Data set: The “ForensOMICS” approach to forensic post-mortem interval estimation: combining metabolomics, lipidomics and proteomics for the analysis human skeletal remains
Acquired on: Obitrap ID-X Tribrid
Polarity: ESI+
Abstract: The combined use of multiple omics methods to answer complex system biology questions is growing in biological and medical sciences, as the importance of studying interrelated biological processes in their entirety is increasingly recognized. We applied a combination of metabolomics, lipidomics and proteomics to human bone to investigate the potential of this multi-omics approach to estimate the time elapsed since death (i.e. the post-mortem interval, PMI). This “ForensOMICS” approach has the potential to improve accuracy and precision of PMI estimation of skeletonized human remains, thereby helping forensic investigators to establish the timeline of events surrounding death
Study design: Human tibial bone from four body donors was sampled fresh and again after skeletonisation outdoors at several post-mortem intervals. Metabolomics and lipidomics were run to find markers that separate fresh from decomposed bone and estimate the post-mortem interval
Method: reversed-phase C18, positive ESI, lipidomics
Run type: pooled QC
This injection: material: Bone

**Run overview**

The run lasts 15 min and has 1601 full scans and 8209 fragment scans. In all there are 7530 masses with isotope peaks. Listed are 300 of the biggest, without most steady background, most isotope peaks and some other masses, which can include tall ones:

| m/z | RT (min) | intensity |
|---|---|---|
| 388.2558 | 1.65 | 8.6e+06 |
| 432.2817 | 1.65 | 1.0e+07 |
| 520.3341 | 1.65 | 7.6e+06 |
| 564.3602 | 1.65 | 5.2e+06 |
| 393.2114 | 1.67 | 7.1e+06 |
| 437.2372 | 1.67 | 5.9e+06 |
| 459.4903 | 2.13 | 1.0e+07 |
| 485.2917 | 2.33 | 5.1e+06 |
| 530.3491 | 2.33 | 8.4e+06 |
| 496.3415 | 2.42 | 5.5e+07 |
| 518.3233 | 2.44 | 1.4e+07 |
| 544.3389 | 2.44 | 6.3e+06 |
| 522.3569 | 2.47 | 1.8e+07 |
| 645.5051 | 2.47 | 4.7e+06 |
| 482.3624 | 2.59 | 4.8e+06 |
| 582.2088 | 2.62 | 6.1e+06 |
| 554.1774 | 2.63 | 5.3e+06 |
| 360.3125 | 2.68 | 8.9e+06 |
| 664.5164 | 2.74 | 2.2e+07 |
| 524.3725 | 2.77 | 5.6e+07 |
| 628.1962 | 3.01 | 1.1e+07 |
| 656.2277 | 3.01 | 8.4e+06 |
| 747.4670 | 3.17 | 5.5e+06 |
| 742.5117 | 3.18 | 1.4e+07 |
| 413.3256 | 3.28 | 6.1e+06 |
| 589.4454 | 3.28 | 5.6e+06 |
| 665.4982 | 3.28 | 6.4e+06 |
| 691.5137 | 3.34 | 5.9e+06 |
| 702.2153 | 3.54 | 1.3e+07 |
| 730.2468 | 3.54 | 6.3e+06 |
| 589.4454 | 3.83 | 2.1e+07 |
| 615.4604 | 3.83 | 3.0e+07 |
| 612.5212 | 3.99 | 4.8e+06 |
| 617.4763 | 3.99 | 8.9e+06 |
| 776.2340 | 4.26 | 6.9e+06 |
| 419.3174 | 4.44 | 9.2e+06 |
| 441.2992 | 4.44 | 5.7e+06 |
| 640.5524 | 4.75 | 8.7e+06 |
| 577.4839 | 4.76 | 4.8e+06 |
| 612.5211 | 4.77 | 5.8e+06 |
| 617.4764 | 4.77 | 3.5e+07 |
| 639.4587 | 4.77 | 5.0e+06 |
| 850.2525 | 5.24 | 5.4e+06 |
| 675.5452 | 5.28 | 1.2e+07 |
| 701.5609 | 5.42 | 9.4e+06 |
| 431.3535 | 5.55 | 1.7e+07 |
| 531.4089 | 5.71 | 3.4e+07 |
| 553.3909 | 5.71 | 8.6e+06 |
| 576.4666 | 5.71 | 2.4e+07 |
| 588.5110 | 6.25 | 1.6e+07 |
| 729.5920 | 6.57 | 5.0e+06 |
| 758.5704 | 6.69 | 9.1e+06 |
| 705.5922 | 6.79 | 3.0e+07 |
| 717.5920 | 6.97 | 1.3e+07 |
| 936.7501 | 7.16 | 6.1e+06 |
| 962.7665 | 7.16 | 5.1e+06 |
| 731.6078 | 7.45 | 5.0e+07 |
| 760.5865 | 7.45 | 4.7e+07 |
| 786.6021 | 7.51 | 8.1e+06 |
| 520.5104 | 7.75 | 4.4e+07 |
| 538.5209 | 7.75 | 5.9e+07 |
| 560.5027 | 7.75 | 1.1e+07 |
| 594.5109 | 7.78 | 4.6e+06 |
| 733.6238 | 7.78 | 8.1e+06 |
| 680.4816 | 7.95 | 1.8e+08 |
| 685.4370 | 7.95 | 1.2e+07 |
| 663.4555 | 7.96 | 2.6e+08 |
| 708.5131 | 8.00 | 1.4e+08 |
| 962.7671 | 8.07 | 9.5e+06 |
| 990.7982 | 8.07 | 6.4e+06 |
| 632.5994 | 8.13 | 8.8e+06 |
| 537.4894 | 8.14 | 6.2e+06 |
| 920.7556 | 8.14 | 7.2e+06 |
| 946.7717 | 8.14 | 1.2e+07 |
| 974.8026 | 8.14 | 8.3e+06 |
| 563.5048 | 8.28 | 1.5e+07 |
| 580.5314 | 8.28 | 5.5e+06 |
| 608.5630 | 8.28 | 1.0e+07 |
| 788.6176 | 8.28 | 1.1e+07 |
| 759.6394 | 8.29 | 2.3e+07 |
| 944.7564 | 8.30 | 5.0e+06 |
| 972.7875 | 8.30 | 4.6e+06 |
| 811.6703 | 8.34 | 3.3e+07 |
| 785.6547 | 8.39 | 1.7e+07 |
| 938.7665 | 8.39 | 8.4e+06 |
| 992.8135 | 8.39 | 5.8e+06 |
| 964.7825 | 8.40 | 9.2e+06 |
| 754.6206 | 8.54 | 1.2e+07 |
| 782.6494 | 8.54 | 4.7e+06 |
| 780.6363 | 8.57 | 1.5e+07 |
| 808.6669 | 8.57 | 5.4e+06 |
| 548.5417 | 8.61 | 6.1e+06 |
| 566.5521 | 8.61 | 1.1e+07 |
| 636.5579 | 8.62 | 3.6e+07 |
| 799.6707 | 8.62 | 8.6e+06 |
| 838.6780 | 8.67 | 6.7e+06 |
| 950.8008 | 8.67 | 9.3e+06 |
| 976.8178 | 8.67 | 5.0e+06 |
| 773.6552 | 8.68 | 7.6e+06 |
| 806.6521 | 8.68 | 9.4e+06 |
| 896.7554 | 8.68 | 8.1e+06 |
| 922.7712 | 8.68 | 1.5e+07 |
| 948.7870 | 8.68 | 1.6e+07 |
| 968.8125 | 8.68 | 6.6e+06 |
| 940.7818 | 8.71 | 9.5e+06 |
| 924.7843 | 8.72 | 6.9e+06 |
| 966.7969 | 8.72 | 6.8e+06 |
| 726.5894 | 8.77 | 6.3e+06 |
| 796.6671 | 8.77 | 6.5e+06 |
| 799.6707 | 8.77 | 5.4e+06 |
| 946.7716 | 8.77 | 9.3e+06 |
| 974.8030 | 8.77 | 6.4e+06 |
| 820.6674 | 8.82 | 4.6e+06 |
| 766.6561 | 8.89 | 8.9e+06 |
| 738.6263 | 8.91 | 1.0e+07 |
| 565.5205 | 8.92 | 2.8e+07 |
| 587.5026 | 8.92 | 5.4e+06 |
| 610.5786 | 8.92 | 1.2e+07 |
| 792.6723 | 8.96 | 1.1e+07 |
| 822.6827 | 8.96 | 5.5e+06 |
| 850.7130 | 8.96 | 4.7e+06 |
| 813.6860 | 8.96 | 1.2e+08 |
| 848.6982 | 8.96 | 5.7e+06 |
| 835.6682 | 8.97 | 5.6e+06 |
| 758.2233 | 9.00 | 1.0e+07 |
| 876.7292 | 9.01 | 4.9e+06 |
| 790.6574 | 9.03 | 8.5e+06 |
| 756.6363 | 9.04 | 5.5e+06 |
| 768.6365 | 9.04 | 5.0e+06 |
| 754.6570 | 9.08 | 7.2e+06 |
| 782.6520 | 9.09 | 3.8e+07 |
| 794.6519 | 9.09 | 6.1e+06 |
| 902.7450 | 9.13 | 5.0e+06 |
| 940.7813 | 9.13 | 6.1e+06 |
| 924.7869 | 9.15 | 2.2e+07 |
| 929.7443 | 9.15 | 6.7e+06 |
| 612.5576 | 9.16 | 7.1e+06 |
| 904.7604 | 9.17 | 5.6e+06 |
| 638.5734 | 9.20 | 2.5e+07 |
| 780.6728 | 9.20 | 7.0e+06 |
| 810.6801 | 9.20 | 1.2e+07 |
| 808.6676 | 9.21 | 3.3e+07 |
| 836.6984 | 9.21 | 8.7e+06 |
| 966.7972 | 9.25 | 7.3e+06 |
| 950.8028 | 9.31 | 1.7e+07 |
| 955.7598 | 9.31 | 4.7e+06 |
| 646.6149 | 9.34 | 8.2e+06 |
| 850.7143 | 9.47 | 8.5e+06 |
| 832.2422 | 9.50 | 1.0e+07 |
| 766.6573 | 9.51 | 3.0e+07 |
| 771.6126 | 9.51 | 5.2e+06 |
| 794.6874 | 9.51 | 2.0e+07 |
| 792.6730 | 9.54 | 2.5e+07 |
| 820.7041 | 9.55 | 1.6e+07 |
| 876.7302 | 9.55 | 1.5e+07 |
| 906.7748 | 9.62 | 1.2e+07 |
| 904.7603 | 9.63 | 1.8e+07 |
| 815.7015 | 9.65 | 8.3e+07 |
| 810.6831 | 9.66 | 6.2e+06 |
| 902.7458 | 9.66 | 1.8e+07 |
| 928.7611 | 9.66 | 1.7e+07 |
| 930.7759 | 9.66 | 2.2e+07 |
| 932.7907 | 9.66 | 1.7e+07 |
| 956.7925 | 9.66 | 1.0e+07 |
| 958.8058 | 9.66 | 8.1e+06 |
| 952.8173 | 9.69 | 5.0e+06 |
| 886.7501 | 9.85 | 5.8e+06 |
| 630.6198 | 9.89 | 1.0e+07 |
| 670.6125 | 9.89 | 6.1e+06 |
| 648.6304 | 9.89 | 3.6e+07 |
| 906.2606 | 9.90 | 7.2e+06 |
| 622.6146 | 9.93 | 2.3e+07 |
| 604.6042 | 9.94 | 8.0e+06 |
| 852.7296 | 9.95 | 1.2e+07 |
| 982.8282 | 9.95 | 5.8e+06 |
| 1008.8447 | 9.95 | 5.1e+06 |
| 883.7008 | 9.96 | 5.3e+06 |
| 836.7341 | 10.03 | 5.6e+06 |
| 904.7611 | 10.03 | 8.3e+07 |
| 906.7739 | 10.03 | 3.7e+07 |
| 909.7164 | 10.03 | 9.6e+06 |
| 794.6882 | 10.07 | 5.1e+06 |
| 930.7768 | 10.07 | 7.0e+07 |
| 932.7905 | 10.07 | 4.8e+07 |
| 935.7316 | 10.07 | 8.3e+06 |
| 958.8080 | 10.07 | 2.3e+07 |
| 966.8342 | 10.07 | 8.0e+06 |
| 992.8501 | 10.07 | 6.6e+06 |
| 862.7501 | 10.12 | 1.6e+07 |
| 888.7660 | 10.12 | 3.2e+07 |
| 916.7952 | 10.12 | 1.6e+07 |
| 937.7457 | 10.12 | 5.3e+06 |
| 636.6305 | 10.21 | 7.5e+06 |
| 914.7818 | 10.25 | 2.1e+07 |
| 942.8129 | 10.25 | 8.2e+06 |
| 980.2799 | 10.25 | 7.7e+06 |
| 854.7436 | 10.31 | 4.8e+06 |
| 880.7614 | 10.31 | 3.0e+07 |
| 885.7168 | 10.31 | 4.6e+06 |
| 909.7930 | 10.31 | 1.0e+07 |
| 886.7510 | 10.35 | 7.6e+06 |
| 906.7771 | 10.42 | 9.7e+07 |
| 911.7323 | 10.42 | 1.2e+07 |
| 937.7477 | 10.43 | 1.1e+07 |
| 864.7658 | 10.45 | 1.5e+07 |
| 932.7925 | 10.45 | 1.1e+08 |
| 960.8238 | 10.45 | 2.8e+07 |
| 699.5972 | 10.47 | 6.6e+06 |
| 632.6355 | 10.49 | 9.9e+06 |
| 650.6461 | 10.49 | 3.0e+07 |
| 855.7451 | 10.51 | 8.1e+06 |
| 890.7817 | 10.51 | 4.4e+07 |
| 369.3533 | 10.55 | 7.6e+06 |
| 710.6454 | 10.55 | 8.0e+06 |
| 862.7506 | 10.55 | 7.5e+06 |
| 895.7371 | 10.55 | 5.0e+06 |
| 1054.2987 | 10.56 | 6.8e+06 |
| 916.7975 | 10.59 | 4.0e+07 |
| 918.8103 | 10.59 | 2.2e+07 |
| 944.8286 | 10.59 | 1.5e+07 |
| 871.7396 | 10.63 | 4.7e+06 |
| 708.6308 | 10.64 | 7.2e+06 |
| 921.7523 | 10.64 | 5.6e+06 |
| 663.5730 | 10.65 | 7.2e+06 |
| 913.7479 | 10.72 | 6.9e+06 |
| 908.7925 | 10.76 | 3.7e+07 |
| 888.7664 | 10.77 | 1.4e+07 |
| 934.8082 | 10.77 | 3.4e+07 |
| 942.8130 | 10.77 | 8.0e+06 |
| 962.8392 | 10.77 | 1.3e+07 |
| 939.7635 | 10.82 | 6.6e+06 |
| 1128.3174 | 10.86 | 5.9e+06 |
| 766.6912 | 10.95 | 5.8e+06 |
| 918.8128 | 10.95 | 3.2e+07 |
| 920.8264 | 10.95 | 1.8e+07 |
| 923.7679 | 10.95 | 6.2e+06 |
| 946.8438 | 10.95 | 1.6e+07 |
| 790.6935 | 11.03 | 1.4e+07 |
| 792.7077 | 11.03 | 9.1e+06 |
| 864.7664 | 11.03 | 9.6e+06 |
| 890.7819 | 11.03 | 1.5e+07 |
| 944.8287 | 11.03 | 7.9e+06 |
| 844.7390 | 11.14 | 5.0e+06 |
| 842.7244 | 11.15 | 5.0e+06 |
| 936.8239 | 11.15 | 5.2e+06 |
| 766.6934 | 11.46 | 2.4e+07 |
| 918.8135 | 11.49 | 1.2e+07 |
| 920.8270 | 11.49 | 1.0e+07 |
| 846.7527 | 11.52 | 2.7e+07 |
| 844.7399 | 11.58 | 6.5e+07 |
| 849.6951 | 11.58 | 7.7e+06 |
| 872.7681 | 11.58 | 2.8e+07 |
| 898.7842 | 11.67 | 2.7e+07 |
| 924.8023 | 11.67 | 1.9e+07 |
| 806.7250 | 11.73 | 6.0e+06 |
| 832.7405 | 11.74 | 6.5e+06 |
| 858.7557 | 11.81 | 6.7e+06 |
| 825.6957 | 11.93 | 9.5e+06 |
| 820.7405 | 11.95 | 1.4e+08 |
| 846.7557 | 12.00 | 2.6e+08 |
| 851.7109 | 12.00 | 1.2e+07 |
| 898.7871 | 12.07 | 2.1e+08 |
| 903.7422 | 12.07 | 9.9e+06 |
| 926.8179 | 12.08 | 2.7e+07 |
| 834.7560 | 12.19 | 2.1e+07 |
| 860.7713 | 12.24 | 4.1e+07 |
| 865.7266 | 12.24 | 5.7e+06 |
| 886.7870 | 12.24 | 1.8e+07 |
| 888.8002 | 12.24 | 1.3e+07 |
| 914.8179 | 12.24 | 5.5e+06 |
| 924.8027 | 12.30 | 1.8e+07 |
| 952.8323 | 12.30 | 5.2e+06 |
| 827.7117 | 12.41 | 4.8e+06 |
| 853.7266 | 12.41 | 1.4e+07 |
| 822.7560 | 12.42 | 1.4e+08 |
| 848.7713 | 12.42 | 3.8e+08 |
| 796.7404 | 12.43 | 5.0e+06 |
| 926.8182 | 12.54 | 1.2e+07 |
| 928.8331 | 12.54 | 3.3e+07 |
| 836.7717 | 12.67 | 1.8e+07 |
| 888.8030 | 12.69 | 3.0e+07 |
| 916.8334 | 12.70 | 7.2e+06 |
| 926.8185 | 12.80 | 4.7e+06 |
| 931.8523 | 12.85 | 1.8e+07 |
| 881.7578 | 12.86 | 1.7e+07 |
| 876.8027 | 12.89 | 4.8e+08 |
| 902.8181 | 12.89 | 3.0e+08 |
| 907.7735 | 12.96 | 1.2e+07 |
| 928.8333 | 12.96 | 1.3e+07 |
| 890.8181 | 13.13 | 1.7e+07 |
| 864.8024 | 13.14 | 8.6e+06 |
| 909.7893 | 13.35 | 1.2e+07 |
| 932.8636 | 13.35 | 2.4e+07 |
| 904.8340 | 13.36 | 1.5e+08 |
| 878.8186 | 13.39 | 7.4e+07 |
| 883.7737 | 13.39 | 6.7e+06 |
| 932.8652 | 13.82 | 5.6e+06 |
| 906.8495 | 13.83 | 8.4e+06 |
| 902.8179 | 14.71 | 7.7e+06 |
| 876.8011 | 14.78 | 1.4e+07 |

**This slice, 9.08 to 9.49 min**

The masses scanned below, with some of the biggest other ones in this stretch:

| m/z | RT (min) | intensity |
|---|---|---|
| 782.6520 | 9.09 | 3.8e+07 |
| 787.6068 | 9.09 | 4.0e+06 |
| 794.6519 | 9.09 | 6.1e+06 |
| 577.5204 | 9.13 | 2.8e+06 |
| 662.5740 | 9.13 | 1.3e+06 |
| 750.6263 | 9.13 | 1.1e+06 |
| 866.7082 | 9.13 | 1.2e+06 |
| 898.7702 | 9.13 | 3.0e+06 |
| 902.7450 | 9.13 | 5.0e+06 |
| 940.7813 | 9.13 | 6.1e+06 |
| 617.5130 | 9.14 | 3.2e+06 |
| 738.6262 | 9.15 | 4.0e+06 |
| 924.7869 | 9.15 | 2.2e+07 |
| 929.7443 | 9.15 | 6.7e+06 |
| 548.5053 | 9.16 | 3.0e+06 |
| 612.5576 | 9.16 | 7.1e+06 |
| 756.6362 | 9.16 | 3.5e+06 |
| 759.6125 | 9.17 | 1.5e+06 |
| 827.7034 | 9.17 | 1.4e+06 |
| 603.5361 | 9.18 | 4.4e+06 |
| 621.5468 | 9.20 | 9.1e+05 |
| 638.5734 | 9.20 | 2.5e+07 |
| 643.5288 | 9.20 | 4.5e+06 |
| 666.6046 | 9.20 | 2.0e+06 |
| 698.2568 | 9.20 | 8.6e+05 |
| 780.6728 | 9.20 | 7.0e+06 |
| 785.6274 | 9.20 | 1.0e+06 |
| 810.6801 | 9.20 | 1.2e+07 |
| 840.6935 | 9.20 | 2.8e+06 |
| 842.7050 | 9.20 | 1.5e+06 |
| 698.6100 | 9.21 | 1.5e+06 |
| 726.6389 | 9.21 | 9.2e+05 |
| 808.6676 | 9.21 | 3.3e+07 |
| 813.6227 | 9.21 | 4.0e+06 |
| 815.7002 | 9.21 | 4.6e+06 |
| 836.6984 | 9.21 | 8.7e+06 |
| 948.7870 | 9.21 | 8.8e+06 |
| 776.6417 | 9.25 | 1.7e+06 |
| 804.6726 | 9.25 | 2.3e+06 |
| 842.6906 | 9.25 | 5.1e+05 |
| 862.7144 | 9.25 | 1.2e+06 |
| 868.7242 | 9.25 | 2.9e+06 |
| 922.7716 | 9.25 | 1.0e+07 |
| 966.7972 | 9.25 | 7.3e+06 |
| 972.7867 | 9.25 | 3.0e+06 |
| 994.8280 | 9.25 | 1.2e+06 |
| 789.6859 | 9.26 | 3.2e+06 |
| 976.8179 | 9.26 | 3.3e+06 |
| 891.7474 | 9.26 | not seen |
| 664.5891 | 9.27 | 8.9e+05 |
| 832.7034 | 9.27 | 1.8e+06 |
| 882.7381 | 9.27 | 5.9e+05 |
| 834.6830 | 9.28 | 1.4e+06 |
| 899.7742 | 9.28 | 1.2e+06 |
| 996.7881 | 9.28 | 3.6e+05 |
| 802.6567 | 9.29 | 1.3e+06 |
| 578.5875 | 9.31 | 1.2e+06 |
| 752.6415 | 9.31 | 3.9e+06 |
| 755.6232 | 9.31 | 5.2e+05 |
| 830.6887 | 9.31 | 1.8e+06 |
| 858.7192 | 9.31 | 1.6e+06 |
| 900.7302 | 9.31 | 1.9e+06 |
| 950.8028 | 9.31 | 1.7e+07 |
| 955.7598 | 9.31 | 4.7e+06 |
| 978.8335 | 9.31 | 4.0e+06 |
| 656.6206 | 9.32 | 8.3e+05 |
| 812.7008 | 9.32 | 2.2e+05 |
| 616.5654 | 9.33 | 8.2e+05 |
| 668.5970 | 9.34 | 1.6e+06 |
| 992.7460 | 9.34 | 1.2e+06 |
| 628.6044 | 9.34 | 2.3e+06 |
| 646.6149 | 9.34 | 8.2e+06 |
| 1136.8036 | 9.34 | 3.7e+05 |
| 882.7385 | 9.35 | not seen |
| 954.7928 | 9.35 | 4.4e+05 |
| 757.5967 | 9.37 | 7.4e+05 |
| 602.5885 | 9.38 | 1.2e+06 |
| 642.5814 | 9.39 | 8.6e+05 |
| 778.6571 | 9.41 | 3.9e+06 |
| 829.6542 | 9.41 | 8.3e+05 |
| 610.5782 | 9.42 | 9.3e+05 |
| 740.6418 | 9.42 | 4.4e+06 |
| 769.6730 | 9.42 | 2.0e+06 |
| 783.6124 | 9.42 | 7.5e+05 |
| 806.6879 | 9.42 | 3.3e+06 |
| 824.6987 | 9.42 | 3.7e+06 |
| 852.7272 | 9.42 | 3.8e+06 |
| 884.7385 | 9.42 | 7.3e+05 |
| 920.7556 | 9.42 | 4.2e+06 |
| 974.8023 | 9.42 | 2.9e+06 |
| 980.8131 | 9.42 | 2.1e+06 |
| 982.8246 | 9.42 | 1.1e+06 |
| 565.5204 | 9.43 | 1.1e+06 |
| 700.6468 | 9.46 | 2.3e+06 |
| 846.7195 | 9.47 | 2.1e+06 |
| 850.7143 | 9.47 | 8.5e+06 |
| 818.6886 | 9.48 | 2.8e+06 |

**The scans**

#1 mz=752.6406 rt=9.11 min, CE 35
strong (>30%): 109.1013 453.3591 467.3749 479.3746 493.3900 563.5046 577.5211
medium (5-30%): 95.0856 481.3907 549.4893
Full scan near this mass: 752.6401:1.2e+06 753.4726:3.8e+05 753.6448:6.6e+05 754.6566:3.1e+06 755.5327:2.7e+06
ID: Tentative composition C45H86NO7+.
Peaks:
- 95.0856 = C7H11+
- 109.1013 = C8H13+
- 453.3591 = C27H49O5+
- 467.3749 = C28H51O5+
- 479.3746 = C29H51O5+
- 481.3907 = C29H53O5+
- 493.3900 = C30H53O5+
- 549.4893 = C35H65O4+
- 563.5046 = C36H67O4+
- 577.5211 = C37H69O4+

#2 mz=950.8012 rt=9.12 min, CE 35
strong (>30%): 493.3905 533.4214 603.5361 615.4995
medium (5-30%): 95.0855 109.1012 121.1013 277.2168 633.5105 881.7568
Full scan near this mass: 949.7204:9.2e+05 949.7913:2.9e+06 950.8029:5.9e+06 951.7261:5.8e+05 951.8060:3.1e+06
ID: Tentative composition C57H108NO9+.
Peaks:
- 95.0855 = C7H11+
- 109.1012 = C8H13+
- 121.1013 = C9H13+
- 277.2168 = C18H29O2+
- 493.3905 = C30H53O5+
- 533.4214 = C33H57O5+
- 603.5361 = C39H71O4+
- 633.5105 = C39H69O6+

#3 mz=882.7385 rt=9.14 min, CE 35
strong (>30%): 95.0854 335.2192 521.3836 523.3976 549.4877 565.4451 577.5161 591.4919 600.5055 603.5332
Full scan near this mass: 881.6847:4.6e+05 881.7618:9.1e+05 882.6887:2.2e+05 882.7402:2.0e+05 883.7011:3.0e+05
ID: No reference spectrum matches. Formula: undetermined. By mass alone: 95.0854 C7H11+. The spectrum may be mixed.

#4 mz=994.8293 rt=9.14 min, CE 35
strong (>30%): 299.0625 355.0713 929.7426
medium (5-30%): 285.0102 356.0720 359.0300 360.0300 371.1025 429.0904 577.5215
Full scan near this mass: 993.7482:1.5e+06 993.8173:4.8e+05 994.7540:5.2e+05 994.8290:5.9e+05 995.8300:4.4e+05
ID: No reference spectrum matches. Formula: undetermined.

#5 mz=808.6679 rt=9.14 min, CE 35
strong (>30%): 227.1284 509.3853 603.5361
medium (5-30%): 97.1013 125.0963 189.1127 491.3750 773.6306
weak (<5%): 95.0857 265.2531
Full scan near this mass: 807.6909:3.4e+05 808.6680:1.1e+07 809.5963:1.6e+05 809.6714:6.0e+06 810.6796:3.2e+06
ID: Tentative composition C48H90NO8+.
Peaks:
- 97.1013 = C7H13+
- 125.0963 = C8H13O+
- 189.1127 = C9H17O4+
- 227.1284 = C12H19O4+
- 491.3750 = C30H51O5+
- 509.3853 = C30H53O6+
- 603.5361 = C39H71O4+
- 773.6306 = C48H85O7+

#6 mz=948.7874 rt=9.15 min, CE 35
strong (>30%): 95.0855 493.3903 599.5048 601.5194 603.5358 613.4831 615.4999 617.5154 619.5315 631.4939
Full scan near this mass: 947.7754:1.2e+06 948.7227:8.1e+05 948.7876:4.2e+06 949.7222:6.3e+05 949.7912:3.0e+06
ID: Tentative composition C57H106NO9+. Confidence 0.55.
Peaks:
- 95.0855 = C7H11+
- 493.3903 = C30H53O5+
- 599.5048 = C39H67O4+
- 601.5194 = C39H69O4+
- 603.5358 = C39H71O4+
- 615.4999 = C39H67O5+
- 617.5154 = C39H69O5+
- 619.5315 = C39H71O5+
- 631.4939 = C39H67O6+

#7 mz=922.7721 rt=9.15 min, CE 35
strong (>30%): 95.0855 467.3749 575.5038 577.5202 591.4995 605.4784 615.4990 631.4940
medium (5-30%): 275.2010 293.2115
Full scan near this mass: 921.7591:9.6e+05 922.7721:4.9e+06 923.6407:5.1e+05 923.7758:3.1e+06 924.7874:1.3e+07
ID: Tentative composition C55H104NO9+.
Peaks:
- 95.0855 = C7H11+
- 275.2010 = C18H27O2+
- 293.2115 = C18H29O3+
- 467.3749 = C28H51O5+
- 575.5038 = C37H67O4+
- 577.5202 = C37H69O4+
- 591.4995 = C37H67O5+
- 605.4784 = C37H65O6+

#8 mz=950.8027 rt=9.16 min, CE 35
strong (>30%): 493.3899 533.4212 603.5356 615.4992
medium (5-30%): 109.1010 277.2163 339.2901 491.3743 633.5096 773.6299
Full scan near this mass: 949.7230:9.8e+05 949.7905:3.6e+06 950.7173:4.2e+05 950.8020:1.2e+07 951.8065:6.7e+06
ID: Tentative composition C57H108NO9+.
Peaks:
- 109.1010 = C8H13+
- 277.2163 = C18H29O2+
- 339.2901 = C21H39O3+
- 491.3743 = C30H51O5+
- 493.3899 = C30H53O5+
- 533.4212 = C33H57O5+
- 603.5356 = C39H71O4+
- 633.5096 = C39H69O6+

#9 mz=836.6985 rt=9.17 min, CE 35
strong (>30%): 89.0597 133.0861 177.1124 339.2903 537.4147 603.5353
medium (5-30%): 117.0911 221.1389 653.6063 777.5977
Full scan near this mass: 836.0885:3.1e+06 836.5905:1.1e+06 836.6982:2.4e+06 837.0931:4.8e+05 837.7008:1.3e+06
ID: Tentative composition C50H94NO8+. The spectrum may be mixed.
Peaks:
- 117.0911 = C6H13O2+
- 339.2903 = C21H39O3+
- 537.4147 = C32H57O6+
- 603.5353 = C39H71O4+
- 653.6063 = C41H81O5+

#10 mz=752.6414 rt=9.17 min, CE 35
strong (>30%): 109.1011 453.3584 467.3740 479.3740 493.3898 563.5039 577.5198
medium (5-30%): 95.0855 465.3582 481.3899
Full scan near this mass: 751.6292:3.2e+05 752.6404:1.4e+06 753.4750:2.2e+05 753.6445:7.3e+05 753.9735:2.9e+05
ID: Tentative composition C45H86NO7+.
Peaks:
- 95.0855 = C7H11+
- 109.1011 = C8H13+
- 453.3584 = C27H49O5+
- 465.3582 = C28H49O5+
- 467.3740 = C28H51O5+
- 479.3740 = C29H51O5+
- 481.3899 = C29H53O5+
- 493.3898 = C30H53O5+
- 563.5039 = C36H67O4+
- 577.5198 = C37H69O4+

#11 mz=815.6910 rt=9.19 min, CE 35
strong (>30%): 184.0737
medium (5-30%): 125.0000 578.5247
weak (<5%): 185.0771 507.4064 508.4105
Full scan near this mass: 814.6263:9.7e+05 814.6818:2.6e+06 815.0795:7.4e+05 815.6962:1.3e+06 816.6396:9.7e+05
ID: A weak lead: SM 42:2;O2, C47H93N2O6P, [M+H]+. The selected precursor is its M+2 isotope peak. Confidence 0.57.

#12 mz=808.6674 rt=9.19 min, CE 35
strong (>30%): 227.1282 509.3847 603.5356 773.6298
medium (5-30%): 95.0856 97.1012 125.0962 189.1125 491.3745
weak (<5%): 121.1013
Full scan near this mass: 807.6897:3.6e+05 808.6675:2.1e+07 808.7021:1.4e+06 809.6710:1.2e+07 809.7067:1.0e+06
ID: Tentative composition C48H90NO8+.
Peaks:
- 95.0856 = C7H11+
- 97.1012 = C7H13+
- 121.1013 = C9H13+
- 125.0962 = C8H13O+
- 189.1125 = C9H17O4+
- 227.1282 = C12H19O4+
- 491.3745 = C30H51O5+
- 509.3847 = C30H53O6+
- 603.5356 = C39H71O4+
- 773.6298 = C48H85O7+

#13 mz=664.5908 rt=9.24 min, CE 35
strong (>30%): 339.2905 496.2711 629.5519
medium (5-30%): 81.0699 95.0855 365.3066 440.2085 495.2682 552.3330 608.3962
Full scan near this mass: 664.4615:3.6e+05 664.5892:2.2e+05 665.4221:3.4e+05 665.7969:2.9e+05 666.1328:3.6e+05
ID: C41H78NO5+; most likely C41H74O5 as [M+NH4]+. No structure assigned. Confidence 0.97. Likely class: Glycerolipids.
Peaks:
- 81.0699 = C6H9+
- 95.0855 = C7H11+
- 339.2905 = C21H39O3+
- 365.3066 = C23H41O3+
- 629.5519 = C41H73O4+

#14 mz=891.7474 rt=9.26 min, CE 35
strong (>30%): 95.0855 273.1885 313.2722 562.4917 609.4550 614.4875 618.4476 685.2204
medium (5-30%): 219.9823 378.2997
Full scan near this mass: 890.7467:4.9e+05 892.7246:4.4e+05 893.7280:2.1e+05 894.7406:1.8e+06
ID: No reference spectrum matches. Formula: undetermined. By mass alone: 95.0855 C7H11+.

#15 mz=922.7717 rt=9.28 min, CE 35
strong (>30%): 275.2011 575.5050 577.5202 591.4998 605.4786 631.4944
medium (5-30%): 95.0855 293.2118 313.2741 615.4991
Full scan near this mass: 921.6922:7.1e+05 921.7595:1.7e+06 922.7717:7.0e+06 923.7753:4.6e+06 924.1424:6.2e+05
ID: Tentative composition C55H104NO9+.
Peaks:
- 95.0855 = C7H11+
- 275.2011 = C18H27O2+
- 293.2118 = C18H29O3+
- 313.2741 = C19H37O3+
- 575.5050 = C37H67O4+
- 577.5202 = C37H69O4+
- 591.4998 = C37H67O5+
- 605.4786 = C37H65O6+

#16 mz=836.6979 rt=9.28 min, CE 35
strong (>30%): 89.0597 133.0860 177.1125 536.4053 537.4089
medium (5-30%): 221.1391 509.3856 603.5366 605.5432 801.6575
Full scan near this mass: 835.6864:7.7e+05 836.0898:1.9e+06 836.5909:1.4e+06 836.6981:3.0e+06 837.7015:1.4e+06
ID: Tentative composition C50H94NO8+. The spectrum may be mixed.
Peaks:
- 509.3856 = C30H53O6+
- 536.4053 = C32H56O6+•
- 603.5366 = C39H71O4+
- 801.6575 = C50H89O7+

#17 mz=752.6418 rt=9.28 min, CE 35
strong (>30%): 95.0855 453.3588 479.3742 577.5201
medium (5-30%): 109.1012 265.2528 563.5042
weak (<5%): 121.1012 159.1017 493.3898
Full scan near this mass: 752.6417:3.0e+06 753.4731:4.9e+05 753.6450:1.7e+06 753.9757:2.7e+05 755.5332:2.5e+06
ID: Tentative composition C45H86NO7+.
Peaks:
- 95.0855 = C7H11+
- 109.1012 = C8H13+
- 121.1012 = C9H13+
- 159.1017 = C8H15O3+
- 265.2528 = C18H33O+
- 453.3588 = C27H49O5+
- 479.3742 = C29H51O5+
- 493.3898 = C30H53O5+
- 563.5042 = C36H67O4+
- 577.5201 = C37H69O4+

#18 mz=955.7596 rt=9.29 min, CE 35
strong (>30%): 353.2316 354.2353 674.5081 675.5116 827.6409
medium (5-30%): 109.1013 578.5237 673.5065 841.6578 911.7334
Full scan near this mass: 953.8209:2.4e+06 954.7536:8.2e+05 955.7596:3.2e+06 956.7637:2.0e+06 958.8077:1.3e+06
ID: Tentative composition C57H104NaO9+. Confidence 0.86. Likely class: Glycerolipids. Another ion of the same compound would help confirm this.
Peaks:
- 109.1013 = C8H13+
- 354.2353 = C27H30+•
- 673.5065 = C41H69O7+
- 674.5081 = C39H71NaO7+•
- 827.6409 = C49H88NaO8+

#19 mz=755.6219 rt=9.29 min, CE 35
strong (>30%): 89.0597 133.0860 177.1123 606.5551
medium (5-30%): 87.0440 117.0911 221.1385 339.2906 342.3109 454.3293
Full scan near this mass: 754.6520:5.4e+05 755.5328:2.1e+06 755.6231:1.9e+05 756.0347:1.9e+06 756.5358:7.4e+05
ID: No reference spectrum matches. Formula: undetermined. By mass alone: 117.0911 C6H13O2+, 89.0597 C4H9O2+, 87.0440 C4H7O2+. The spectrum may be mixed.

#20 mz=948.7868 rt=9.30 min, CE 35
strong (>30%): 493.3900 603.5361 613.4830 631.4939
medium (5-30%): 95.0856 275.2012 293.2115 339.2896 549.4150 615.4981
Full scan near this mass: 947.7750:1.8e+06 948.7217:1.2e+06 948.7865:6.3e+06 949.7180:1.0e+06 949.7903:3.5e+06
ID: Tentative composition C57H106NO9+.
Peaks:
- 95.0856 = C7H11+
- 275.2012 = C18H27O2+
- 293.2115 = C18H29O3+
- 339.2896 = C21H39O3+
- 493.3900 = C30H53O5+
- 549.4150 = C33H57O6+
- 603.5361 = C39H71O4+
- 615.4981 = C39H67O5+
- 631.4939 = C39H67O6+

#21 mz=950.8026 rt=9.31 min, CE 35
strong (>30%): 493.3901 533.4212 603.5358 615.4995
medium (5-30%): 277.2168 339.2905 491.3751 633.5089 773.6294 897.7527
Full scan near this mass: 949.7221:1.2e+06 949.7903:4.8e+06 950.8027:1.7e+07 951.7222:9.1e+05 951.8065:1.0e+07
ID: Tentative composition C57H108NO9+.
Peaks:
- 277.2168 = C18H29O2+
- 339.2905 = C21H39O3+
- 491.3751 = C30H51O5+
- 493.3901 = C30H53O5+
- 533.4212 = C33H57O5+
- 603.5358 = C39H71O4+
- 633.5089 = C39H69O6+
- 897.7527 = C57H101O7+

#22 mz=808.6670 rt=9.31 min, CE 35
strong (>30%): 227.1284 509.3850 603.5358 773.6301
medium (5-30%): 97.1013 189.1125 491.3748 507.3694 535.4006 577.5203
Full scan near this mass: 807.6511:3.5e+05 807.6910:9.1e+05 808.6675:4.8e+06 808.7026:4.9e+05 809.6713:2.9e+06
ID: Tentative composition C48H90NO8+.
Peaks:
- 97.1013 = C7H13+
- 189.1125 = C9H17O4+
- 227.1284 = C12H19O4+
- 491.3748 = C30H51O5+
- 507.3694 = C30H51O6+
- 509.3850 = C30H53O6+
- 535.4006 = C32H55O6+
- 577.5203 = C37H69O4+
- 603.5358 = C39H71O4+
- 773.6301 = C48H85O7+

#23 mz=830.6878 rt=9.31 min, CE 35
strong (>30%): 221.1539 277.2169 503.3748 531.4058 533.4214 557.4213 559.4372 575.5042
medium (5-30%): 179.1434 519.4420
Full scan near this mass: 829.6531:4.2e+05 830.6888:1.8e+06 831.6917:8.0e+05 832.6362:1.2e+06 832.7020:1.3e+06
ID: C51H92NO7+; most likely C51H88O7 as [M+NH4]+. No structure assigned. Confidence 0.80. Likely class: Glycerolipids.
Peaks:
- 179.1434 = C12H19O+
- 221.1539 = C14H21O2+
- 277.2169 = C18H29O2+
- 503.3748 = C31H51O5+
- 519.4420 = C33H59O4+
- 531.4058 = C33H55O5+
- 533.4214 = C33H57O5+
- 557.4213 = C35H57O5+
- 559.4372 = C35H59O5+
- 575.5042 = C37H67O4+

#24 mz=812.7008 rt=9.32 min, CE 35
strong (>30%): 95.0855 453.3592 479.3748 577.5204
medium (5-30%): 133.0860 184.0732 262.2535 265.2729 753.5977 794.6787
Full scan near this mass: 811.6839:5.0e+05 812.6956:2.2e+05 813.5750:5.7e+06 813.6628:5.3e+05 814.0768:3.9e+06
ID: Tentative composition C48H94NO8+. Another ion of the same compound would help confirm this. Confidence 0.51.
Peaks:
- 95.0855 = C7H11+
- 262.2535 = C18H32N+
- 453.3592 = C27H49O5+
- 577.5204 = C37H69O4+

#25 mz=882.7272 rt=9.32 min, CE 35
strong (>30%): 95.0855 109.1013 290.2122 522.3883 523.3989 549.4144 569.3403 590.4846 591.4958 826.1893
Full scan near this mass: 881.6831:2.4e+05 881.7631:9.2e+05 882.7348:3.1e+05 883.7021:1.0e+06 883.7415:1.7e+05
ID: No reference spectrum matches. Formula: undetermined. By mass alone: 109.1013 C8H13+, 95.0855 C7H11+.

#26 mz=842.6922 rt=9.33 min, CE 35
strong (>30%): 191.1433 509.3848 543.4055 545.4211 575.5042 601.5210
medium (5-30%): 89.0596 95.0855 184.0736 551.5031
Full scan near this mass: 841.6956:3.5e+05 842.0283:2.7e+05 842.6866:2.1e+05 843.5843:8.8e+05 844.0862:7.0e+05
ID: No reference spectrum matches. Formula: undetermined. By mass alone: 95.0855 C7H11+, 89.0596 C4H9O2+.

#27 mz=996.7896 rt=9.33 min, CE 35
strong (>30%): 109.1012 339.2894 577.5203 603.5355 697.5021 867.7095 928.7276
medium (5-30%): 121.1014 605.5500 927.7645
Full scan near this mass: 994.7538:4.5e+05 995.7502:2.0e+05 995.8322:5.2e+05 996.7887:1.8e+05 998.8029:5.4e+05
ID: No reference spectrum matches. Formula: undetermined. Precursor loses C5H8 to 928.7276. By mass alone: 121.1014 C9H13+, 109.1012 C8H13+.

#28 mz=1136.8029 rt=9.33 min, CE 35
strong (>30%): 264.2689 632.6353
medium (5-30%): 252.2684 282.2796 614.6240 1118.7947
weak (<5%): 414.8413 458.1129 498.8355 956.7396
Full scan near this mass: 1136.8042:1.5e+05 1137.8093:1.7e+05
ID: C60H114NO18+; most likely C60H113NO18 as [M+H]+. No structure assigned. Confidence 0.99. Likely class: Sphingolipids.
Peaks:
- 252.2684 = C17H34N+
- 264.2689 = C18H34N+
- 282.2796 = C18H36NO+
- 632.6353 = C42H82NO2+
- 956.7396 = C54H102NO12+
- 1118.7947 = C60H112NO17+
Structure candidates for C60H113NO18 [M+H]+, most likely first:
- CCCCCCCCCCCCCC=CC(O)C(COC1OC(CO)C(OC2OC(CO)C(OC3OC(CO)C(O)C(O)C3O)C(O)C2O)C(O)C1O)NC(=O)CCCCCCCCCCCCCCCCCCCCCCC 0.22
- CCCCCCCCCCCCCC=CC(O)C(COC1OC(CO)C(O)C(OC2OC(CO)C(O)C(O)C2O)C1OC1OC(CO)C(O)C(O)C1O)NC(=O)CCCCCCCCCCCCCCCCCCCCCCC 0.11
- CCCCCCCCCCCCCC=CC(O)C(COC1OC(COC2OC(CO)C(OC3OC(CO)C(O)C(O)C3O)C(O)C2O)C(O)C(O)C1O)NC(=O)CCCCCCCCCCCCCCCCCCCCCCC 0.09
- iGb3Cer d18:1/24:0, CCCCCCCCCCCCCC=CC(O)C(COC1OC(CO)C(OC2OC(CO)C(O)C(OC3OC(CO)C(O)C(O)C3O)C2O)C(O)C1O)NC(=O)CCCCCCCCCCCCCCCCCCCCCCC 0.08
- something else 0.50

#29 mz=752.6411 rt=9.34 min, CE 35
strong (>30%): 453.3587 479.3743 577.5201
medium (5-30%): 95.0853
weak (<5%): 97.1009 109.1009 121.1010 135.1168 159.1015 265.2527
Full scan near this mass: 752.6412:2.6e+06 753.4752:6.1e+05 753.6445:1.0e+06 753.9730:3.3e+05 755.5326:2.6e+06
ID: Tentative composition C45H86NO7+.
Peaks:
- 95.0853 = C7H11+
- 265.2527 = C18H33O+
- 453.3587 = C27H49O5+
- 479.3743 = C29H51O5+
- 577.5201 = C37H69O4+

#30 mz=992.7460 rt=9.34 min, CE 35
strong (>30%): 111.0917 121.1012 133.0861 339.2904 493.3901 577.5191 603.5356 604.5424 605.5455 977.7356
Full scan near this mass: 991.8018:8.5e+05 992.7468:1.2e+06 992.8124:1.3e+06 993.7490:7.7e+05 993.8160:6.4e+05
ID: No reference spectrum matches. Formula: undetermined. By mass alone: 121.1012 C9H13+, 111.0917 C6H11N2+. The spectrum may be mixed.

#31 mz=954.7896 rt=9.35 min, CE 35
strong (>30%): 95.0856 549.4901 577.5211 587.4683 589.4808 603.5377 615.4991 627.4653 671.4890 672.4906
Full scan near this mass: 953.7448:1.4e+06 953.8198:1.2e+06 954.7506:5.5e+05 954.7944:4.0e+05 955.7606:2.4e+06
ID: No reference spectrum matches. Formula: undetermined. By mass alone: 95.0856 C7H11+. The spectrum may be mixed.

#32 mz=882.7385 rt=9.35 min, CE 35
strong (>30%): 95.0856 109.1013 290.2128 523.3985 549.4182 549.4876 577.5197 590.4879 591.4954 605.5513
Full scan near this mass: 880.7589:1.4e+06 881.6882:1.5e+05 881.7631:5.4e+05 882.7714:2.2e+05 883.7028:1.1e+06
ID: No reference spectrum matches. Formula: undetermined. By mass alone: 109.1013 C8H13+, 95.0856 C7H11+.

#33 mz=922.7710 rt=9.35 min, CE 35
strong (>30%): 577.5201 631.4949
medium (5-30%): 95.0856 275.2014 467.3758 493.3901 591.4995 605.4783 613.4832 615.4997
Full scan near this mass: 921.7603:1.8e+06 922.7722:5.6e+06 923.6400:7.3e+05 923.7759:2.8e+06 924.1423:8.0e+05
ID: C55H104NO9+; most likely C55H100O9 as [M+NH4]+. No structure assigned. Confidence 0.80. Likely class: Glycerolipids.
Peaks:
- 95.0856 = C7H11+
- 275.2014 = C18H27O2+
- 467.3758 = C31H49NO2+•
- 493.3901 = C30H53O5+
- 577.5201 = C37H69O4+
- 591.4995 = C37H67O5+
- 605.4783 = C37H65O6+

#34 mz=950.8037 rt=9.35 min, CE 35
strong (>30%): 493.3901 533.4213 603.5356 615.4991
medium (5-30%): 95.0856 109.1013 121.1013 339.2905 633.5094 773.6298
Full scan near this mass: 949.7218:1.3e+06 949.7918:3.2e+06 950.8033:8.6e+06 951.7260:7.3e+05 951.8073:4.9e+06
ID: Tentative composition C57H108NO9+.
Peaks:
- 95.0856 = C7H11+
- 109.1013 = C8H13+
- 121.1013 = C9H13+
- 339.2905 = C21H39O3+
- 493.3901 = C30H53O5+
- 533.4213 = C33H57O5+
- 603.5356 = C39H71O4+
- 633.5094 = C39H69O6+

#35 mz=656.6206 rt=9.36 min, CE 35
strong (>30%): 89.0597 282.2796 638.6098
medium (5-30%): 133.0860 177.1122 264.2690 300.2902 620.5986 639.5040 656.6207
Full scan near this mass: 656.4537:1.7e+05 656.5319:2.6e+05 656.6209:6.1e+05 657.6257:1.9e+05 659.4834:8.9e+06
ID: Lipid Cer 40:0;O4 (C40H81NO5, [M+H]+); chains and positions are not fixed. Confidence 0.92.
Peaks:
- 264.2690 = C18H34N+
- 282.2796 = C18H36NO+
- 300.2902 = C18H38NO2+
- 620.5986 = C40H78NO3+
- 638.6098 = C40H80NO4+
- 656.6207 = C40H82NO5+ precursor

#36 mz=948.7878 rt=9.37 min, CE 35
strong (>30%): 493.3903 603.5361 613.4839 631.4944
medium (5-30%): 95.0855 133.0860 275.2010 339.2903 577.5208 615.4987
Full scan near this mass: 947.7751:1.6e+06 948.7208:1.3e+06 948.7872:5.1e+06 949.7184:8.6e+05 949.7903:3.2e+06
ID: Tentative composition C57H106NO9+.
Peaks:
- 95.0855 = C7H11+
- 275.2010 = C18H27O2+
- 339.2903 = C21H39O3+
- 493.3903 = C30H53O5+
- 577.5208 = C37H69O4+
- 603.5361 = C39H71O4+
- 615.4987 = C39H67O5+
- 631.4944 = C39H67O6+

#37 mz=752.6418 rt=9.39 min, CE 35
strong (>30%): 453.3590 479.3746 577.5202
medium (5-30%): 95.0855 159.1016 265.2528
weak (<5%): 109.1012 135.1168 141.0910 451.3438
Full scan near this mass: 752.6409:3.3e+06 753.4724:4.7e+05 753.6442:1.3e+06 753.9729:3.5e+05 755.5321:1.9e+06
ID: Tentative composition C45H86NO7+.
Peaks:
- 95.0855 = C7H11+
- 109.1012 = C8H13+
- 135.1168 = C10H15+
- 159.1016 = C8H15O3+
- 265.2528 = C18H33O+
- 453.3590 = C27H49O5+
- 479.3746 = C29H51O5+
- 577.5202 = C37H69O4+

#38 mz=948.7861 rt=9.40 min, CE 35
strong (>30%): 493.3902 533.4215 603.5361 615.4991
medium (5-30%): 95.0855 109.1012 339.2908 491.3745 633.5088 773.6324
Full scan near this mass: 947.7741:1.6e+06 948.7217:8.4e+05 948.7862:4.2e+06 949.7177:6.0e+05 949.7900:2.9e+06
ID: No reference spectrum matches. Formula: undetermined. By mass alone: 109.1012 C8H13+, 95.0855 C7H11+.

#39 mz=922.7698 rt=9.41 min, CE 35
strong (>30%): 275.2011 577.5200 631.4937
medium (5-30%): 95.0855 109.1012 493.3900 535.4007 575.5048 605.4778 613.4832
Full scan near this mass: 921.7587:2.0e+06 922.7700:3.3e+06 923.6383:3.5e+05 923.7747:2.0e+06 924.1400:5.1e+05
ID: C55H104NO9+; most likely C55H100O9 as [M+NH4]+. No structure assigned. Confidence 0.80.
Peaks:
- 95.0855 = C7H11+
- 109.1012 = C8H13+
- 275.2011 = C18H27O2+
- 493.3900 = C30H53O5+
- 535.4007 = C32H55O6+
- 575.5048 = C37H67O4+
- 577.5200 = C37H69O4+
- 605.4778 = C37H65O6+

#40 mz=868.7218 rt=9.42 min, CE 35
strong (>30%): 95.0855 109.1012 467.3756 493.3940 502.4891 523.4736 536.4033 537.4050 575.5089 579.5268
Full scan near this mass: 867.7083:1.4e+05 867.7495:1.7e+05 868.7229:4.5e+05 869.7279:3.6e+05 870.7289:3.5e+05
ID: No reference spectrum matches. Formula: undetermined. By mass alone: 109.1012 C8H13+, 95.0855 C7H11+.

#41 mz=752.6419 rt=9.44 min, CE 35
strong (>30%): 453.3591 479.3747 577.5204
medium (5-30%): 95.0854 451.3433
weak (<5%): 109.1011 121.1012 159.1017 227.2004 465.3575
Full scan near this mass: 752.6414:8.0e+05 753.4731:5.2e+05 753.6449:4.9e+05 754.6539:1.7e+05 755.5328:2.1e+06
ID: Tentative composition C45H86NO7+.
Peaks:
- 95.0854 = C7H11+
- 109.1011 = C8H13+
- 159.1017 = C8H15O3+
- 227.2004 = C14H27O2+
- 451.3433 = C27H47O5+
- 453.3591 = C27H49O5+
- 479.3747 = C29H51O5+
- 577.5204 = C37H69O4+

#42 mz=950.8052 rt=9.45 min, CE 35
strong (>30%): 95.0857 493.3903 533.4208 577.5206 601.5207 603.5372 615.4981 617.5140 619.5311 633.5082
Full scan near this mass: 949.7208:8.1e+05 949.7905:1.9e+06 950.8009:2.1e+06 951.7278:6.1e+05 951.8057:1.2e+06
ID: Tentative composition C57H108NO9+. Confidence 0.55.
Peaks:
- 95.0857 = C7H11+
- 493.3903 = C30H53O5+
- 533.4208 = C33H57O5+
- 577.5206 = C37H69O4+
- 601.5207 = C39H69O4+
- 603.5372 = C39H71O4+
- 617.5140 = C39H69O5+
- 619.5311 = C39H71O5+
- 633.5082 = C39H69O6+

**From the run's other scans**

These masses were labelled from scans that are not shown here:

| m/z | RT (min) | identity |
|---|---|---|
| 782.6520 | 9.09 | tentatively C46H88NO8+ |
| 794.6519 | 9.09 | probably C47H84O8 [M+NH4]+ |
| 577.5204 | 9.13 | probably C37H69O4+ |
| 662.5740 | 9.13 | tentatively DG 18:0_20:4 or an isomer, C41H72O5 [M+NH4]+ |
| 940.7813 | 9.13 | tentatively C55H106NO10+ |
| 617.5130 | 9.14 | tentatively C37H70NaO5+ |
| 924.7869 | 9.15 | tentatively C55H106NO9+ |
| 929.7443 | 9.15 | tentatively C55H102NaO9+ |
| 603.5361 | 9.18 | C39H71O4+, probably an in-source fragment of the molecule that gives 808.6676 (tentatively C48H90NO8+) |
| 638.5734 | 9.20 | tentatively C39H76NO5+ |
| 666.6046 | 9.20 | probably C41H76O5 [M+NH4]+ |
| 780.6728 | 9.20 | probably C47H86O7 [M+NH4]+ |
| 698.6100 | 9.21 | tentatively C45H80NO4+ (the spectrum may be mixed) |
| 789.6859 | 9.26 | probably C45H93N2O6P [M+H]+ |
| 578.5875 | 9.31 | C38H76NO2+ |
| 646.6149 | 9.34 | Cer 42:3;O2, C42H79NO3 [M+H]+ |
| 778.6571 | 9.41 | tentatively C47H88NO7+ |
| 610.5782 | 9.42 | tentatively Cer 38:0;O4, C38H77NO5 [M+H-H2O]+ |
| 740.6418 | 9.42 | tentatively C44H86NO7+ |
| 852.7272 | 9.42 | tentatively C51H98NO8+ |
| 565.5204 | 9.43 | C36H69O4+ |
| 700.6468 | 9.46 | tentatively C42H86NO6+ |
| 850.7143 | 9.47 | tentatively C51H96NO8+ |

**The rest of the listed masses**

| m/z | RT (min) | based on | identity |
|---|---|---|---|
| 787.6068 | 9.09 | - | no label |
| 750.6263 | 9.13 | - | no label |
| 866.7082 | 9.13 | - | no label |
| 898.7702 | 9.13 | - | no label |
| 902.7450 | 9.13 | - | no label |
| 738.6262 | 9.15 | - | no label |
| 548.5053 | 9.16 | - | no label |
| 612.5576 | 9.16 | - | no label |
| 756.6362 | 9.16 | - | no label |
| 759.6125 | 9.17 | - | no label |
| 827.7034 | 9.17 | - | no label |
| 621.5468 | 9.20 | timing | probably [M+H]+ of the molecule that gives 638.5734 (tentatively C39H72O5) |
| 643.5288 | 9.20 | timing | probably [M+Na]+ of the molecule that gives 638.5734 (tentatively C39H72O5) |
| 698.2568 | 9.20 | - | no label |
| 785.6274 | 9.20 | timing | probably [M+Na]+ of the molecule that gives 780.6728 (C47H86O7) |
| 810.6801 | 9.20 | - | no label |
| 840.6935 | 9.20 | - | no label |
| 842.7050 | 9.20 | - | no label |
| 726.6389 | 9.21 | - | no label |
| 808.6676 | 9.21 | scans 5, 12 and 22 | tentatively C48H90NO8+ |
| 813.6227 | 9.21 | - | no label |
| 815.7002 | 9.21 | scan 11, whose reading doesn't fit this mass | no label |
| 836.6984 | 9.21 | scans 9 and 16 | tentatively C50H94NO8+ (the spectrum may be mixed) |
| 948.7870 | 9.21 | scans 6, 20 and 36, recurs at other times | tentatively C57H106NO9+ (perhaps background, or a peak's tail) |
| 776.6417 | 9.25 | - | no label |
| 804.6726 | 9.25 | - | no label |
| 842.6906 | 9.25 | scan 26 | no label |
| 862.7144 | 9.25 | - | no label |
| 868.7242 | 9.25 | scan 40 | no label |
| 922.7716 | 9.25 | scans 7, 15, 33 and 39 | probably C55H100O9 [M+NH4]+ |
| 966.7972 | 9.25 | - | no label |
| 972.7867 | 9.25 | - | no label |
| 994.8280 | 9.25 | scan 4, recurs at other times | no label (perhaps background, or a peak's tail) |
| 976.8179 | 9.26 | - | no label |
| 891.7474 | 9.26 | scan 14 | no label |
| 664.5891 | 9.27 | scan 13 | probably C41H74O5 [M+NH4]+ |
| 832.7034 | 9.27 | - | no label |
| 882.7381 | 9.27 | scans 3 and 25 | no label |
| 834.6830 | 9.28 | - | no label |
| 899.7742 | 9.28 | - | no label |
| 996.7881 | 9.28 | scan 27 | no label |
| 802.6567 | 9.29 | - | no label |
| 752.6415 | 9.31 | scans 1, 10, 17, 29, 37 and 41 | tentatively C45H86NO7+ |
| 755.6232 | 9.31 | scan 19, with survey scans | probably an isotope peak of 754.6202 |
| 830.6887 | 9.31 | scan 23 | probably C51H88O7 [M+NH4]+ |
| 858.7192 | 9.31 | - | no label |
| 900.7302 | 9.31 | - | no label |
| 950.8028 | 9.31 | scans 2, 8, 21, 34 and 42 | tentatively C57H108NO9+ |
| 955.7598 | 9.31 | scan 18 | tentatively C57H104NaO9+ |
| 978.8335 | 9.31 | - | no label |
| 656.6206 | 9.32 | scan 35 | Cer 40:0;O4, C40H81NO5 [M+H]+ |
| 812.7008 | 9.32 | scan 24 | tentatively C48H94NO8+ |
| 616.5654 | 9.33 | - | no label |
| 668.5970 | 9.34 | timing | probably [M+Na]+ of the molecule that gives 646.6149 (Cer 42:3;O2) |
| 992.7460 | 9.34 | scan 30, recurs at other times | no label (perhaps background, or a peak's tail) |
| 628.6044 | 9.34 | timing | probably [M+H-H2O]+ of the molecule that gives 646.6149 (Cer 42:3;O2) |
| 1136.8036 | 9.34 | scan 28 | probably C60H113NO18 [M+H]+ |
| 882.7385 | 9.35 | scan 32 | no label |
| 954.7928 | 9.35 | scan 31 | no label |
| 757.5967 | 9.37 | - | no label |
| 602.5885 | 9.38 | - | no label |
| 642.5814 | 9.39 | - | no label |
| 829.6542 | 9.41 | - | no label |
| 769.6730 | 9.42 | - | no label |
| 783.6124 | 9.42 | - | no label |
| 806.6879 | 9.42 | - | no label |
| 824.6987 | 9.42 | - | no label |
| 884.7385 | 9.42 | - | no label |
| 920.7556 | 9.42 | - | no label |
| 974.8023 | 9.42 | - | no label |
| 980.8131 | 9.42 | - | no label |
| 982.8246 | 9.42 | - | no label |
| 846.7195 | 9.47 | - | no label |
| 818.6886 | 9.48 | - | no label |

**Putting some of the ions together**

- At 9.20 min, 2 masses probably come from one molecule, C47H86O7: 780.6728 [M+NH4]+ and 785.6274 [M+Na]+.
- At 9.20 min, 3 masses probably come from one molecule, C39H72O5: 638.5734 [M+NH4]+, 621.5468 [M+H]+ and 643.5288 [M+Na]+.
- At 9.34 min, 3 masses probably come from one molecule, Cer 42:3;O2 (C42H79NO3): 646.6149 [M+H]+, 668.5970 [M+Na]+ and 628.6044 [M+H-H2O]+.